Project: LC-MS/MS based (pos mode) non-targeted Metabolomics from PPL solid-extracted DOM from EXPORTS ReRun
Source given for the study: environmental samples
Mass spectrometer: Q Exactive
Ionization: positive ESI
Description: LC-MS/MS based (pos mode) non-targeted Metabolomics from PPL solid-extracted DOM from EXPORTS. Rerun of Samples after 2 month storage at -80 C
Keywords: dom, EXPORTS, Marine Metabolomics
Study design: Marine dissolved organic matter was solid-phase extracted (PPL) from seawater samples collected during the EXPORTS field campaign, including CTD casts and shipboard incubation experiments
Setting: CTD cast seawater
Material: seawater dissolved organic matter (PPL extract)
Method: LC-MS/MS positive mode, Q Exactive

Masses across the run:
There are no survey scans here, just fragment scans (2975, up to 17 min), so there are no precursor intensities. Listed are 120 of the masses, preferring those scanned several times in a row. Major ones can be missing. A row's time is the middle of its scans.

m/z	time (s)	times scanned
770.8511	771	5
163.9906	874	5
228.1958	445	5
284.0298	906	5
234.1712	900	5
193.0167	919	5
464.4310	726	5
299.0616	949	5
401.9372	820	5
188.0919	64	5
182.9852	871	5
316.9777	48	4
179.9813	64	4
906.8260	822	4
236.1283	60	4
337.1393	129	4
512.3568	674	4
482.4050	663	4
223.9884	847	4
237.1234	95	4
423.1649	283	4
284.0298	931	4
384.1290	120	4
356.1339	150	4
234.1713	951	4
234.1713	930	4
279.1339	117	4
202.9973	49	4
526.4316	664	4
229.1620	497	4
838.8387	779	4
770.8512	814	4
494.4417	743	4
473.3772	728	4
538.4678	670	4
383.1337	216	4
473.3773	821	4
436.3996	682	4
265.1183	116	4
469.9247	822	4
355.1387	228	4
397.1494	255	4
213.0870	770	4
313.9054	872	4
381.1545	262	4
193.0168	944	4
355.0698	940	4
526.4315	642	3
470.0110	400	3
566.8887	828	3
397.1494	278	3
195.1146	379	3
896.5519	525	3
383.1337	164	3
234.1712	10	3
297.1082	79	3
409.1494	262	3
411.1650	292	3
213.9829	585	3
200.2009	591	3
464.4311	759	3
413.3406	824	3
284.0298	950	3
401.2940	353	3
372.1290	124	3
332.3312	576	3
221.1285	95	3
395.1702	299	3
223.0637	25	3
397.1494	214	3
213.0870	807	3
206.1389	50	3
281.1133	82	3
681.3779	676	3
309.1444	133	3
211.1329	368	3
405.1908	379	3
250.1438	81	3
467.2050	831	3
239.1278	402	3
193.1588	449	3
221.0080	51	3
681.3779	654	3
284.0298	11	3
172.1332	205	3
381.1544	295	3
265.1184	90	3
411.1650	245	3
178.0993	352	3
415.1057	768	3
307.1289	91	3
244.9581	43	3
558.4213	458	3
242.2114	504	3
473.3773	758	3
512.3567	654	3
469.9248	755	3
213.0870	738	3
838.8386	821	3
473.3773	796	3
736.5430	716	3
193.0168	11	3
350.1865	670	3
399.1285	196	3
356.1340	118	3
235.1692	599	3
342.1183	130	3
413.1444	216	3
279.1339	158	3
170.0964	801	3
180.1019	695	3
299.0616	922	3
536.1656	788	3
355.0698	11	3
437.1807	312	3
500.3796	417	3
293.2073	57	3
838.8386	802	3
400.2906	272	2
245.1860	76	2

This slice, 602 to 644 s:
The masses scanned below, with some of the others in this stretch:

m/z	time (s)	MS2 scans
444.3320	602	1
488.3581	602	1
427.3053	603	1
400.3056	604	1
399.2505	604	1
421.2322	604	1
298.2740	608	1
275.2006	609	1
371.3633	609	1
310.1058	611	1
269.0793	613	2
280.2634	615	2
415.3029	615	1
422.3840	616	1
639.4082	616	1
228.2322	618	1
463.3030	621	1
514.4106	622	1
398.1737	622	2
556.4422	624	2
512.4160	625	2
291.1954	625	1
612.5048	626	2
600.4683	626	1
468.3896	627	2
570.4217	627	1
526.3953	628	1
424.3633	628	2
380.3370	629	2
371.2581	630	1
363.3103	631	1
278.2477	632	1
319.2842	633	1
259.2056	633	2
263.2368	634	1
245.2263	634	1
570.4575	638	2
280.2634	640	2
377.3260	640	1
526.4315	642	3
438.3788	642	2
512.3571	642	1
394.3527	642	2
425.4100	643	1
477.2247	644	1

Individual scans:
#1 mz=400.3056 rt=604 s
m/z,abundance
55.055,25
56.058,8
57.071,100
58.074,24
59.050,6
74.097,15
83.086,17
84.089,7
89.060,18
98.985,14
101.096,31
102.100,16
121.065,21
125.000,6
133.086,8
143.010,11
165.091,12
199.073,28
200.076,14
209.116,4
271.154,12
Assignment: Ion C22H42NO5+, likely [M+NH4]+ of C22H38O5; structure open. Likely class: Benzene and substituted derivatives.
Structure candidates for C22H38O5 [M+NH4]+, most likely first: Triton X-45(n=4), CC(C)(C)CC(C)(C)c1ccc(OCCOCCOCCOCCO)cc1: 44%; none of these: 56%
Annotated peaks: m/z 55.055 C4H7+; m/z 57.071 C4H9+; m/z 59.050 C3H7O+; m/z 83.086 C6H11+; m/z 101.096 C6H13O+; m/z 121.065 C8H9O+; m/z 165.091 C10H13O2+; m/z 271.154 C14H23O5+ loss of C8H19N

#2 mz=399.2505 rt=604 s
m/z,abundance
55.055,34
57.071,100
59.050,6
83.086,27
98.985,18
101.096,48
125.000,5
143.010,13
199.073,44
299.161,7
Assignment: Putatively Tri(butoxyethyl)phosphate (C18H39O7P, [M+H]+): CCCCOCCOP(=O)(OCCOCCCC)OCCOCCCC.
Annotated peaks: m/z 55.055 C4H7+; m/z 57.071 C4H9+; m/z 59.050 C3H7O+; m/z 83.086 C6H11+; m/z 98.985 H4O4P+; m/z 101.096 C6H13O+; m/z 125.000 C2H6O4P+; m/z 143.010 C2H8O5P+; m/z 199.073 C6H16O5P+

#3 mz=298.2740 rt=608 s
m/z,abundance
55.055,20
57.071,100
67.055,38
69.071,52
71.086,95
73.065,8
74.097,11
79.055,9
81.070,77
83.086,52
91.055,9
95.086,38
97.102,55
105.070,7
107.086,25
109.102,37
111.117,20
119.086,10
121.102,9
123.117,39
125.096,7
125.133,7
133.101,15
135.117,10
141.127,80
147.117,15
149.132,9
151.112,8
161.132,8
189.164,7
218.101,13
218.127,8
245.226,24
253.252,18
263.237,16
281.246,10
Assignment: Ion formula C18H36NO2+; adduct and structure open. Likely class: Fatty Acyls.
Annotated peaks: m/z 55.055 C4H7+; m/z 57.071 C4H9+; m/z 67.055 C5H7+; m/z 69.071 C5H9+; m/z 71.086 C5H11+; m/z 73.065 C4H9O+; m/z 74.097 C4H12N+; m/z 79.055 C6H7+; m/z 81.070 C6H9+; m/z 83.086 C6H11+; m/z 91.055 C7H7+; m/z 95.086 C7H11+; m/z 97.102 C7H13+; m/z 105.070 C8H9+; m/z 107.086 C8H11+; m/z 109.102 C8H13+ loss of C10H23NO2; m/z 111.117 C8H15+ loss of C10H21NO2; m/z 119.086 C9H11+; m/z 121.102 C9H13+; m/z 123.117 C9H15+ loss of C9H21NO2; m/z 125.096 C8H13O+ loss of C10H23NO; m/z 125.133 C9H17+ loss of C9H19NO2; m/z 133.101 C10H13+; m/z 135.117 C10H15+; m/z 141.127 C9H17O+ loss of C9H19NO; m/z 147.117 C11H15+; m/z 149.132 C11H17+; m/z 151.112 C10H15O+; m/z 161.132 C12H17+

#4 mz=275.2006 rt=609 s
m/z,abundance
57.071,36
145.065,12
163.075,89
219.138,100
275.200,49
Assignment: Ion C18H27O2+, likely [M+H]+ of C18H26O2; structure open.
Structure candidates for C18H26O2 [M+H]+, most likely first: 4-(3,5-ditert-butyl-4-hydroxyphenyl)but-3-en-2-one, CC(=O)C=Cc1cc(C(C)(C)C)c(O)c(C(C)(C)C)c1: 20%; 3-(3,5-ditert-butyl-4-hydroxyphenyl)-2-methylprop-2-enal, CC(C=O)=Cc1cc(C(C)(C)C)c(O)c(C(C)(C)C)c1: 15%; none of these: 65%
Annotated peaks: m/z 57.071 C4H9+; m/z 145.065 C10H9O+ loss of C8H18O; m/z 163.075 C10H11O2+ loss of C8H16; m/z 219.138 C14H19O2+ loss of C4H8; m/z 275.200 C18H27O2+ (precursor)

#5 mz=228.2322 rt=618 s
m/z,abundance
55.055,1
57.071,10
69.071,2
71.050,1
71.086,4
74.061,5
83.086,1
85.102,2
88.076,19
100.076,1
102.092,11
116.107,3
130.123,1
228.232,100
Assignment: Tetradecanamide, CCCCCCCCCCCCCC(N)=O or a close isomer (C14H29NO, [M+H]+).
Annotated peaks: m/z 55.055 C4H7+ loss of C10H23NO; m/z 57.071 C4H9+ loss of C10H21NO; m/z 69.071 C5H9+ loss of C9H21NO; m/z 71.050 C4H7O+ loss of C10H23N; m/z 71.086 C5H11+ loss of C9H19NO; m/z 74.061 C3H8NO+ loss of C11H22; m/z 83.086 C6H11+ loss of C8H19NO; m/z 85.102 C6H13+ loss of C8H17NO; m/z 88.076 C4H10NO+ loss of C10H20; m/z 100.076 C5H10NO+ loss of C9H20; m/z 102.092 C5H12NO+ loss of C9H18; m/z 116.107 C6H14NO+ loss of C8H16; m/z 130.123 C7H16NO+ loss of C7H14; m/z 228.232 C14H30NO+ (precursor)

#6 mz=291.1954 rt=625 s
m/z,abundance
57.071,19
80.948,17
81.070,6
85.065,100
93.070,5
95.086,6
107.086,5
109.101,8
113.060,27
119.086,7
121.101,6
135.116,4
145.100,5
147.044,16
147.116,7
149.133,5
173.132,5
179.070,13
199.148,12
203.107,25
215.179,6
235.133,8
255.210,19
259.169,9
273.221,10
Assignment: Ion C18H27O3+, likely [M+H]+ of C18H26O3; structure open.
Annotated peaks: m/z 57.071 C4H9+; m/z 81.070 C6H9+; m/z 85.065 C5H9O+; m/z 93.070 C7H9+ loss of C11H18O3; m/z 95.086 C7H11+ loss of C11H16O3; m/z 107.086 C8H11+ loss of C10H16O3; m/z 109.101 C8H13+ loss of C10H14O3; m/z 113.060 C6H9O2+ loss of C12H18O; m/z 119.086 C9H11+ loss of C9H16O3; m/z 121.101 C9H13+ loss of C9H14O3; m/z 135.116 C10H15+ loss of C8H12O3; m/z 147.044 C9H7O2+ loss of C9H20O; m/z 147.116 C11H15+ loss of C7H12O3; m/z 149.133 C11H17+ loss of C7H10O3; m/z 173.132 C13H17+ loss of C5H10O3; m/z 203.107 C13H15O2+ loss of C5H12O; m/z 215.179 C16H23+ loss of C2H4O3; m/z 235.133 C14H19O3+ loss of C4H8

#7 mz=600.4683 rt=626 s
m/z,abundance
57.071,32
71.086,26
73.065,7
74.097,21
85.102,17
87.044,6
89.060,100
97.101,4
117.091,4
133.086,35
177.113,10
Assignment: Ion formula C30H66NO10+; adduct and structure open.
Annotated peaks: m/z 57.071 C4H9+; m/z 71.086 C5H11+; m/z 73.065 C4H9O+; m/z 85.102 C6H13+; m/z 87.044 C4H7O2+; m/z 89.060 C4H9O2+; m/z 97.101 C7H13+; m/z 117.091 C6H13O2+; m/z 133.086 C6H13O3+; m/z 177.113 C8H17O4+

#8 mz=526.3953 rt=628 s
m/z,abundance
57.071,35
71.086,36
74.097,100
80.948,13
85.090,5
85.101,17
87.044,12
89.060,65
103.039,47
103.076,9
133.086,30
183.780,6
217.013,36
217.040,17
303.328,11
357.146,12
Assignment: Ion formula C26H56NO9+; adduct and structure open.
Annotated peaks: m/z 57.071 C4H9+; m/z 71.086 C5H11+; m/z 85.101 C6H13+; m/z 87.044 C4H7O2+; m/z 89.060 C4H9O2+; m/z 103.039 C4H7O3+; m/z 103.076 C5H11O2+; m/z 133.086 C6H13O3+

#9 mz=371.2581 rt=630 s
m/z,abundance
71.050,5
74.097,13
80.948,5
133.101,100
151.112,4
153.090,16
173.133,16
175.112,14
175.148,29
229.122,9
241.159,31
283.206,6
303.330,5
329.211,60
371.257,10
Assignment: Ion formula C24H35O3+; adduct and structure open.
Annotated peaks: m/z 71.050 C4H7O+; m/z 133.101 C10H13+; m/z 151.112 C10H15O+; m/z 173.133 C13H17+ loss of C11H18O3; m/z 175.112 C12H15O+ loss of C12H20O2; m/z 175.148 C13H19+ loss of C11H16O3; m/z 241.159 C17H21O+ loss of C7H14O2; m/z 283.206 C20H27O+ loss of C4H8O2; m/z 329.211 C21H29O3+ loss of C3H6; m/z 371.257 C24H35O3+ (precursor)

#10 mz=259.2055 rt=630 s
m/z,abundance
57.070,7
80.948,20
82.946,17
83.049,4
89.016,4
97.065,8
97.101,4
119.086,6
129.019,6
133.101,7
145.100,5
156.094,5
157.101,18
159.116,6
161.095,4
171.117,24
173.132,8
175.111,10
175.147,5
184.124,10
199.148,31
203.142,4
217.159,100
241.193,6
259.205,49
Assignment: Ion formula C18H27O+; adduct and structure open.
Annotated peaks: m/z 57.070 C4H9+; m/z 83.049 C5H7O+ loss of C13H20; m/z 97.065 C6H9O+ loss of C12H18; m/z 97.101 C7H13+ loss of C11H14O; m/z 119.086 C9H11+ loss of C9H16O; m/z 133.101 C10H13+ loss of C8H14O; m/z 157.101 C12H13+ loss of C6H14O; m/z 171.117 C13H15+ loss of C5H12O; m/z 173.132 C13H17+ loss of C5H10O; m/z 175.111 C12H15O+ loss of C6H12; m/z 199.148 C15H19+ loss of C3H8O; m/z 217.159 C15H21O+ loss of C3H6; m/z 259.205 C18H27O+ (precursor)

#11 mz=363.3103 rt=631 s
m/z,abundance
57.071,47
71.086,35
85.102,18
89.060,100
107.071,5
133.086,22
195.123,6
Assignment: Level 2: 3,6,9,12-Tetraoxatetracosan-1-ol | C20H42O5 | [M+H]+ | CCCCCCCCCCCCOCCOCCOCCOCCO Chain isomers are possible.
Annotated peaks: m/z 57.071 C4H9+; m/z 71.086 C5H11+; m/z 85.102 C6H13+; m/z 107.071 C4H11O3+; m/z 195.123 C8H19O5+ loss of C12H24

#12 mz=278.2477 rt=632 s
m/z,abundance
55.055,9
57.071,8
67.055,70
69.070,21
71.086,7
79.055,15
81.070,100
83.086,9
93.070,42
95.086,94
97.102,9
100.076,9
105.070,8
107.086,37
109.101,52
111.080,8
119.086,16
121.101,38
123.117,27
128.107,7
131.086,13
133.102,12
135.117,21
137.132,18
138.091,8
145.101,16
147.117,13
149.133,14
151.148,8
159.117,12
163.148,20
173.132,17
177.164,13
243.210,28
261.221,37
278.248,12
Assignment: Ion formula C18H32NO+; adduct and structure open. Likely class: Fatty Acyls.
Annotated peaks: m/z 55.055 C4H7+; m/z 57.071 C4H9+; m/z 67.055 C5H7+; m/z 69.070 C5H9+; m/z 71.086 C5H11+; m/z 79.055 C6H7+ loss of C12H25NO; m/z 81.070 C6H9+ loss of C12H23NO; m/z 83.086 C6H11+ loss of C12H21NO; m/z 93.070 C7H9+ loss of C11H23NO; m/z 95.086 C7H11+ loss of C11H21NO; m/z 97.102 C7H13+ loss of C11H19NO; m/z 100.076 C5H10NO+ loss of C13H22; m/z 105.070 C8H9+ loss of C10H23NO; m/z 107.086 C8H11+ loss of C10H21NO; m/z 109.101 C8H13+ loss of C10H19NO; m/z 111.080 C7H11O+ loss of C11H21N; m/z 119.086 C9H11+ loss of C9H21NO; m/z 121.101 C9H13+ loss of C9H19NO; m/z 123.117 C9H15+ loss of C9H17NO; m/z 128.107 C7H14NO+ loss of C11H18; m/z 131.086 C10H11+; m/z 133.102 C10H13+ loss of C8H19NO; m/z 135.117 C10H15+ loss of C8H17NO; m/z 137.132 C10H17+ loss of C8H15NO; m/z 138.091 C8H12NO+ loss of C10H20; m/z 145.101 C11H13+; m/z 147.117 C11H15+ loss of C7H17NO; m/z 149.133 C11H17+ loss of C7H15NO; m/z 151.148 C11H19+ loss of C7H13NO; m/z 163.148 C12H19+ loss of C6H13NO; m/z 177.164 C13H21+ loss of C5H11NO; m/z 278.248 C18H32NO+ (precursor)

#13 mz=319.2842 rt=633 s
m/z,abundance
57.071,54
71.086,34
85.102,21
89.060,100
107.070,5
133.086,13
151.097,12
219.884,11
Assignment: Level 2: Triethylene Glycol Monododecyl Ether | C18H38O4 | [M+H]+ | CCCCCCCCCCCCOCCOCCOCCO Chain, branch and double-bond positions are not determined.
Annotated peaks: m/z 57.071 C4H9+; m/z 71.086 C5H11+; m/z 85.102 C6H13+; m/z 107.070 C4H11O3+; m/z 151.097 C6H15O4+ loss of C12H24

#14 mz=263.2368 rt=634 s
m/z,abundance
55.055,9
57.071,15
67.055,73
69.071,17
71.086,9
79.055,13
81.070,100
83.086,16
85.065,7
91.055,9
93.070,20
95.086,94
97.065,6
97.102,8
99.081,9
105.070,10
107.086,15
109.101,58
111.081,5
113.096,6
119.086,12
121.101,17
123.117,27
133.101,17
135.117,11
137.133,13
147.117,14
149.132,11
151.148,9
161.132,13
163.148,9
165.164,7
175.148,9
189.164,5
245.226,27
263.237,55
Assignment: Ion formula C18H31O+; adduct and structure open.
Annotated peaks: m/z 55.055 C4H7+; m/z 57.071 C4H9+; m/z 67.055 C5H7+ loss of C13H24O; m/z 69.071 C5H9+ loss of C13H22O; m/z 71.086 C5H11+ loss of C13H20O; m/z 79.055 C6H7+ loss of C12H24O; m/z 81.070 C6H9+ loss of C12H22O; m/z 83.086 C6H11+ loss of C12H20O; m/z 85.065 C5H9O+ loss of C13H22; m/z 91.055 C7H7+ loss of C11H24O; m/z 93.070 C7H9+ loss of C11H22O; m/z 95.086 C7H11+ loss of C11H20O; m/z 97.065 C6H9O+ loss of C12H22; m/z 97.102 C7H13+ loss of C11H18O; m/z 99.081 C6H11O+ loss of C12H20; m/z 105.070 C8H9+ loss of C10H22O; m/z 107.086 C8H11+ loss of C10H20O; m/z 109.101 C8H13+ loss of C10H18O; m/z 111.081 C7H11O+ loss of C11H20; m/z 113.096 C7H13O+ loss of C11H18; m/z 119.086 C9H11+ loss of C9H20O; m/z 121.101 C9H13+ loss of C9H18O; m/z 123.117 C9H15+ loss of C9H16O; m/z 133.101 C10H13+ loss of C8H18O; m/z 135.117 C10H15+ loss of C8H16O; m/z 137.133 C10H17+ loss of C8H14O; m/z 147.117 C11H15+ loss of C7H16O; m/z 149.132 C11H17+ loss of C7H14O; m/z 151.148 C11H19+ loss of C7H12O; m/z 161.132 C12H17+ loss of C6H14O; m/z 163.148 C12H19+ loss of C6H12O; m/z 165.164 C12H21+ loss of C6H10O; m/z 175.148 C13H19+ loss of C5H12O; m/z 189.164 C14H21+ loss of C4H10O; m/z 245.226 C18H29+ loss of H2O; m/z 263.237 C18H31O+ (precursor)

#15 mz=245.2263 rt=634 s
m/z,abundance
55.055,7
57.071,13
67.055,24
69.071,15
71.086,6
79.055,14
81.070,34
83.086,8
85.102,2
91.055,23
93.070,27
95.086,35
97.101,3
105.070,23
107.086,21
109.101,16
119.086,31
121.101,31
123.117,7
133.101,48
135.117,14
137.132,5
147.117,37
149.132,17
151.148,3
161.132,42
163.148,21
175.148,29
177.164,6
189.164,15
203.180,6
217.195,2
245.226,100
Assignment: Ion formula C18H29+; adduct and structure open.
Annotated peaks: m/z 55.055 C4H7+ loss of C14H22; m/z 57.071 C4H9+ loss of C14H20; m/z 67.055 C5H7+ loss of C13H22; m/z 69.071 C5H9+ loss of C13H20; m/z 71.086 C5H11+ loss of C13H18; m/z 79.055 C6H7+ loss of C12H22; m/z 81.070 C6H9+ loss of C12H20; m/z 83.086 C6H11+ loss of C12H18; m/z 85.102 C6H13+ loss of C12H16; m/z 91.055 C7H7+ loss of C11H22; m/z 93.070 C7H9+ loss of C11H20; m/z 95.086 C7H11+ loss of C11H18; m/z 97.101 C7H13+ loss of C11H16; m/z 105.070 C8H9+ loss of C10H20; m/z 107.086 C8H11+ loss of C10H18; m/z 109.101 C8H13+ loss of C10H16; m/z 119.086 C9H11+ loss of C9H18; m/z 121.101 C9H13+ loss of C9H16; m/z 123.117 C9H15+ loss of C9H14; m/z 133.101 C10H13+ loss of C8H16; m/z 135.117 C10H15+ loss of C8H14; m/z 137.132 C10H17+ loss of C8H12; m/z 147.117 C11H15+ loss of C7H14; m/z 149.132 C11H17+ loss of C7H12; m/z 151.148 C11H19+ loss of C7H10; m/z 161.132 C12H17+ loss of C6H12; m/z 163.148 C12H19+ loss of C6H10; m/z 175.148 C13H19+ loss of C5H10; m/z 177.164 C13H21+ loss of C5H8; m/z 189.164 C14H21+ loss of C4H8; m/z 203.180 C15H23+ loss of C3H6; m/z 217.195 C16H25+ loss of C2H4; m/z 245.226 C18H29+ (precursor)

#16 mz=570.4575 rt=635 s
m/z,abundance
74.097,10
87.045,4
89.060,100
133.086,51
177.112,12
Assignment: Ion C29H64NO9+, likely [M+NH4]+ of C29H60O9; structure open.
Structure candidates for C29H60O9 [M+NH4]+, most likely first: CCCCCCCCCCCC(C)OCCOCCOCCOCCOCCOCCOCCOCCO: 26%; CCCCCCCCCCCCCOCCOCCOCCOCCOCCOCCOCCOCCO: 14%; CCCCCCCCCCC(CC)OCCOCCOCCOCCOCCOCCOCCOCCO (in silico): 4%; CCCCCCC(CCCCCC)OCCOCCOCCOCCOCCOCCOCCOCCO (in silico): 3%; none of these: 53%
Annotated peaks: m/z 87.045 C4H7O2+; m/z 89.060 C4H9O2+; m/z 133.086 C6H13O3+; m/z 177.112 C8H17O4+

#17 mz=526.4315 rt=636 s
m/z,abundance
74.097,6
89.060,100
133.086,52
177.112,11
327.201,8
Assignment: Ion C27H60NO8+, likely [M+NH4]+ of C27H56O8; structure open.
Structure candidates for C27H56O8 [M+NH4]+, most likely first: CCCCCCCCCCCCCOCCOCCOCCOCCOCCOCCOCCO: 19%; CCCCCCCCCCCC(C)OCCOCCOCCOCCOCCOCCOCCO (in silico): 10%; none of these: 71%

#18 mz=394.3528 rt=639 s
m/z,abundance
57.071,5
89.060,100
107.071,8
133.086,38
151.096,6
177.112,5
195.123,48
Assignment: Ion C21H48NO5+, likely [M+NH4]+ of C21H44O5; structure open.
Structure candidates for C21H44O5 [M+NH4]+, most likely first: 2-[2-[2-(2-tridecoxyethoxy)ethoxy]ethoxy]ethanol, CCCCCCCCCCCCCOCCOCCOCCOCCO: 13%; 2-[2-[2-(2-tridecan-7-yloxyethoxy)ethoxy]ethoxy]ethanol, CCCCCCC(CCCCCC)OCCOCCOCCOCCO: 6%; CCCCCCCCCCCC(C)OCCOCCOCCOCCO (in silico): 4%; none of these: 77%
Annotated peaks: m/z 57.071 C4H9+; m/z 107.071 C4H11O3+; m/z 151.096 C6H15O4+; m/z 195.123 C8H19O5+ loss of C13H29N

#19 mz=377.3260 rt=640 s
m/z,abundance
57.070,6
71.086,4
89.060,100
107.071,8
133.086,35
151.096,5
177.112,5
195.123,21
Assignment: Elutes with scan 18, and together they fit one molecule, C21H44O5, as [M+NH4]+ there and [M+H]+ here. Tentatively 2-[2-[2-(2-tridecoxyethoxy)ethoxy]ethoxy]ethanol, CCCCCCCCCCCCCOCCOCCOCCOCCO or a related isomer (C21H44O5, [M+H]+).
Annotated peaks: m/z 57.070 C4H9+; m/z 71.086 C5H11+; m/z 107.071 C4H11O3+; m/z 151.096 C6H15O4+; m/z 195.123 C8H19O5+ loss of C13H26

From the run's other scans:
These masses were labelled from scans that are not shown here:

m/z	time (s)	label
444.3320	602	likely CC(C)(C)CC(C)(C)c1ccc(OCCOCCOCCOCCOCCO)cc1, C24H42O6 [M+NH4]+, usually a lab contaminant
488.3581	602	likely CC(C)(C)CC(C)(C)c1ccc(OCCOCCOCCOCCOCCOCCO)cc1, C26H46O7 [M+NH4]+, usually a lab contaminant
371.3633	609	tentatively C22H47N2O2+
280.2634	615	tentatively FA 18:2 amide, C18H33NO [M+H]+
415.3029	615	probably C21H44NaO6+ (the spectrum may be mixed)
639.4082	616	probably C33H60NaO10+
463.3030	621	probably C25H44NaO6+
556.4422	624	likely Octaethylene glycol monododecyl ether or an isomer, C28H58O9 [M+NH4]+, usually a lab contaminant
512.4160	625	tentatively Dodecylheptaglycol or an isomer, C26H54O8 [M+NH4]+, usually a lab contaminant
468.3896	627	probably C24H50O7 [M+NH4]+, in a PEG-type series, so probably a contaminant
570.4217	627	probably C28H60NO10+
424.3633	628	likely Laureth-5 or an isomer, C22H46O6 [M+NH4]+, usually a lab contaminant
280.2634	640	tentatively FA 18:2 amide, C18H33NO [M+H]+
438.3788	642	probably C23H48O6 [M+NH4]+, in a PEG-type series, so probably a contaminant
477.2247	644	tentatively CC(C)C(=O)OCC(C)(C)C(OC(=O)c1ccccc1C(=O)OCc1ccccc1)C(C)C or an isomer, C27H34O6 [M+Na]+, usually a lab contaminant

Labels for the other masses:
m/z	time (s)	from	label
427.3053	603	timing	probably [M+H]+ of the molecule that gives 444.3320 (likely CC(C)(C)CC(C)(C)c1ccc(OCCOCCOCCOCCOCCO)cc1), usually a lab contaminant
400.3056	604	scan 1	probably C22H38O5 [M+NH4]+, in a PEG-type series, so probably a contaminant
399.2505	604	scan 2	putatively Tri(butoxyethyl)phosphate, C18H39O7P [M+H]+, usually a lab contaminant
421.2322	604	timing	probably [M+Na]+ of the molecule that gives 399.2505 (putatively Tri(butoxyethyl)phosphate), usually a lab contaminant
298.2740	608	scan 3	C18H36NO2+
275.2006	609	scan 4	probably C18H26O2 [M+H]+
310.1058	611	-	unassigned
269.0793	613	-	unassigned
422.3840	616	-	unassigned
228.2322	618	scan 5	Tetradecanamide or an isomer, C14H29NO [M+H]+, usually a lab contaminant
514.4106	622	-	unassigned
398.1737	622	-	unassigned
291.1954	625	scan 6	probably C18H26O3 [M+H]+
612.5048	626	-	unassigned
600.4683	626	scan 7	C30H66NO10+, in a PEG-type series, so probably a contaminant
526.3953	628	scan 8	C26H56NO9+
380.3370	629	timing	probably [M+NH4]+ of the molecule that gives 363.3103 (putatively 3,6,9,12-Tetraoxatetracosan-1-ol or an isomer), usually a lab contaminant
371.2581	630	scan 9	C24H35O3+
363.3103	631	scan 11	putatively 3,6,9,12-Tetraoxatetracosan-1-ol or an isomer, C20H42O5 [M+H]+, usually a lab contaminant
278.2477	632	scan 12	C18H32NO+
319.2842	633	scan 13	putatively Triethylene Glycol Monododecyl Ether or an isomer, C18H38O4 [M+H]+, usually a lab contaminant
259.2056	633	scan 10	C18H27O+
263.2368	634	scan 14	C18H31O+
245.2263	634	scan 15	C18H29+
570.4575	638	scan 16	probably C29H60O9 [M+NH4]+, in a PEG-type series, so probably a contaminant
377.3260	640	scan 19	tentatively 2-[2-[2-(2-tridecoxyethoxy)ethoxy]ethoxy]ethanol or an isomer, C21H44O5 [M+H]+, usually a lab contaminant
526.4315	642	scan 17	probably C27H56O8 [M+NH4]+, in a PEG-type series, so probably a contaminant
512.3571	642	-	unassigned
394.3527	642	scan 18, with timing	probably [M+NH4]+ of the molecule that gives 377.3260 (C21H44O5), usually a lab contaminant
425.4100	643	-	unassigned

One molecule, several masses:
- At 602 s, 2 masses probably come from one molecule, likely CC(C)(C)CC(C)(C)c1ccc(OCCOCCOCCOCCOCCO)cc1 (C24H42O6), usually a lab contaminant: 444.3320 [M+NH4]+ and 427.3053 [M+H]+.
- At 604 s, 2 masses probably come from one molecule, putatively Tri(butoxyethyl)phosphate (C18H39O7P), usually a lab contaminant: 399.2505 [M+H]+ and 421.2322 [M+Na]+.
- At 631 s, 2 masses probably come from one molecule, putatively 3,6,9,12-Tetraoxatetracosan-1-ol or an isomer (C20H42O5), usually a lab contaminant: 363.3103 [M+H]+ and 380.3370 [M+NH4]+.
- At 640 s, 2 masses probably come from one molecule, tentatively 2-[2-[2-(2-tridecoxyethoxy)ethoxy]ethoxy]ethanol or an isomer (C21H44O5), usually a lab contaminant: 377.3260 [M+H]+ and 394.3527 [M+NH4]+.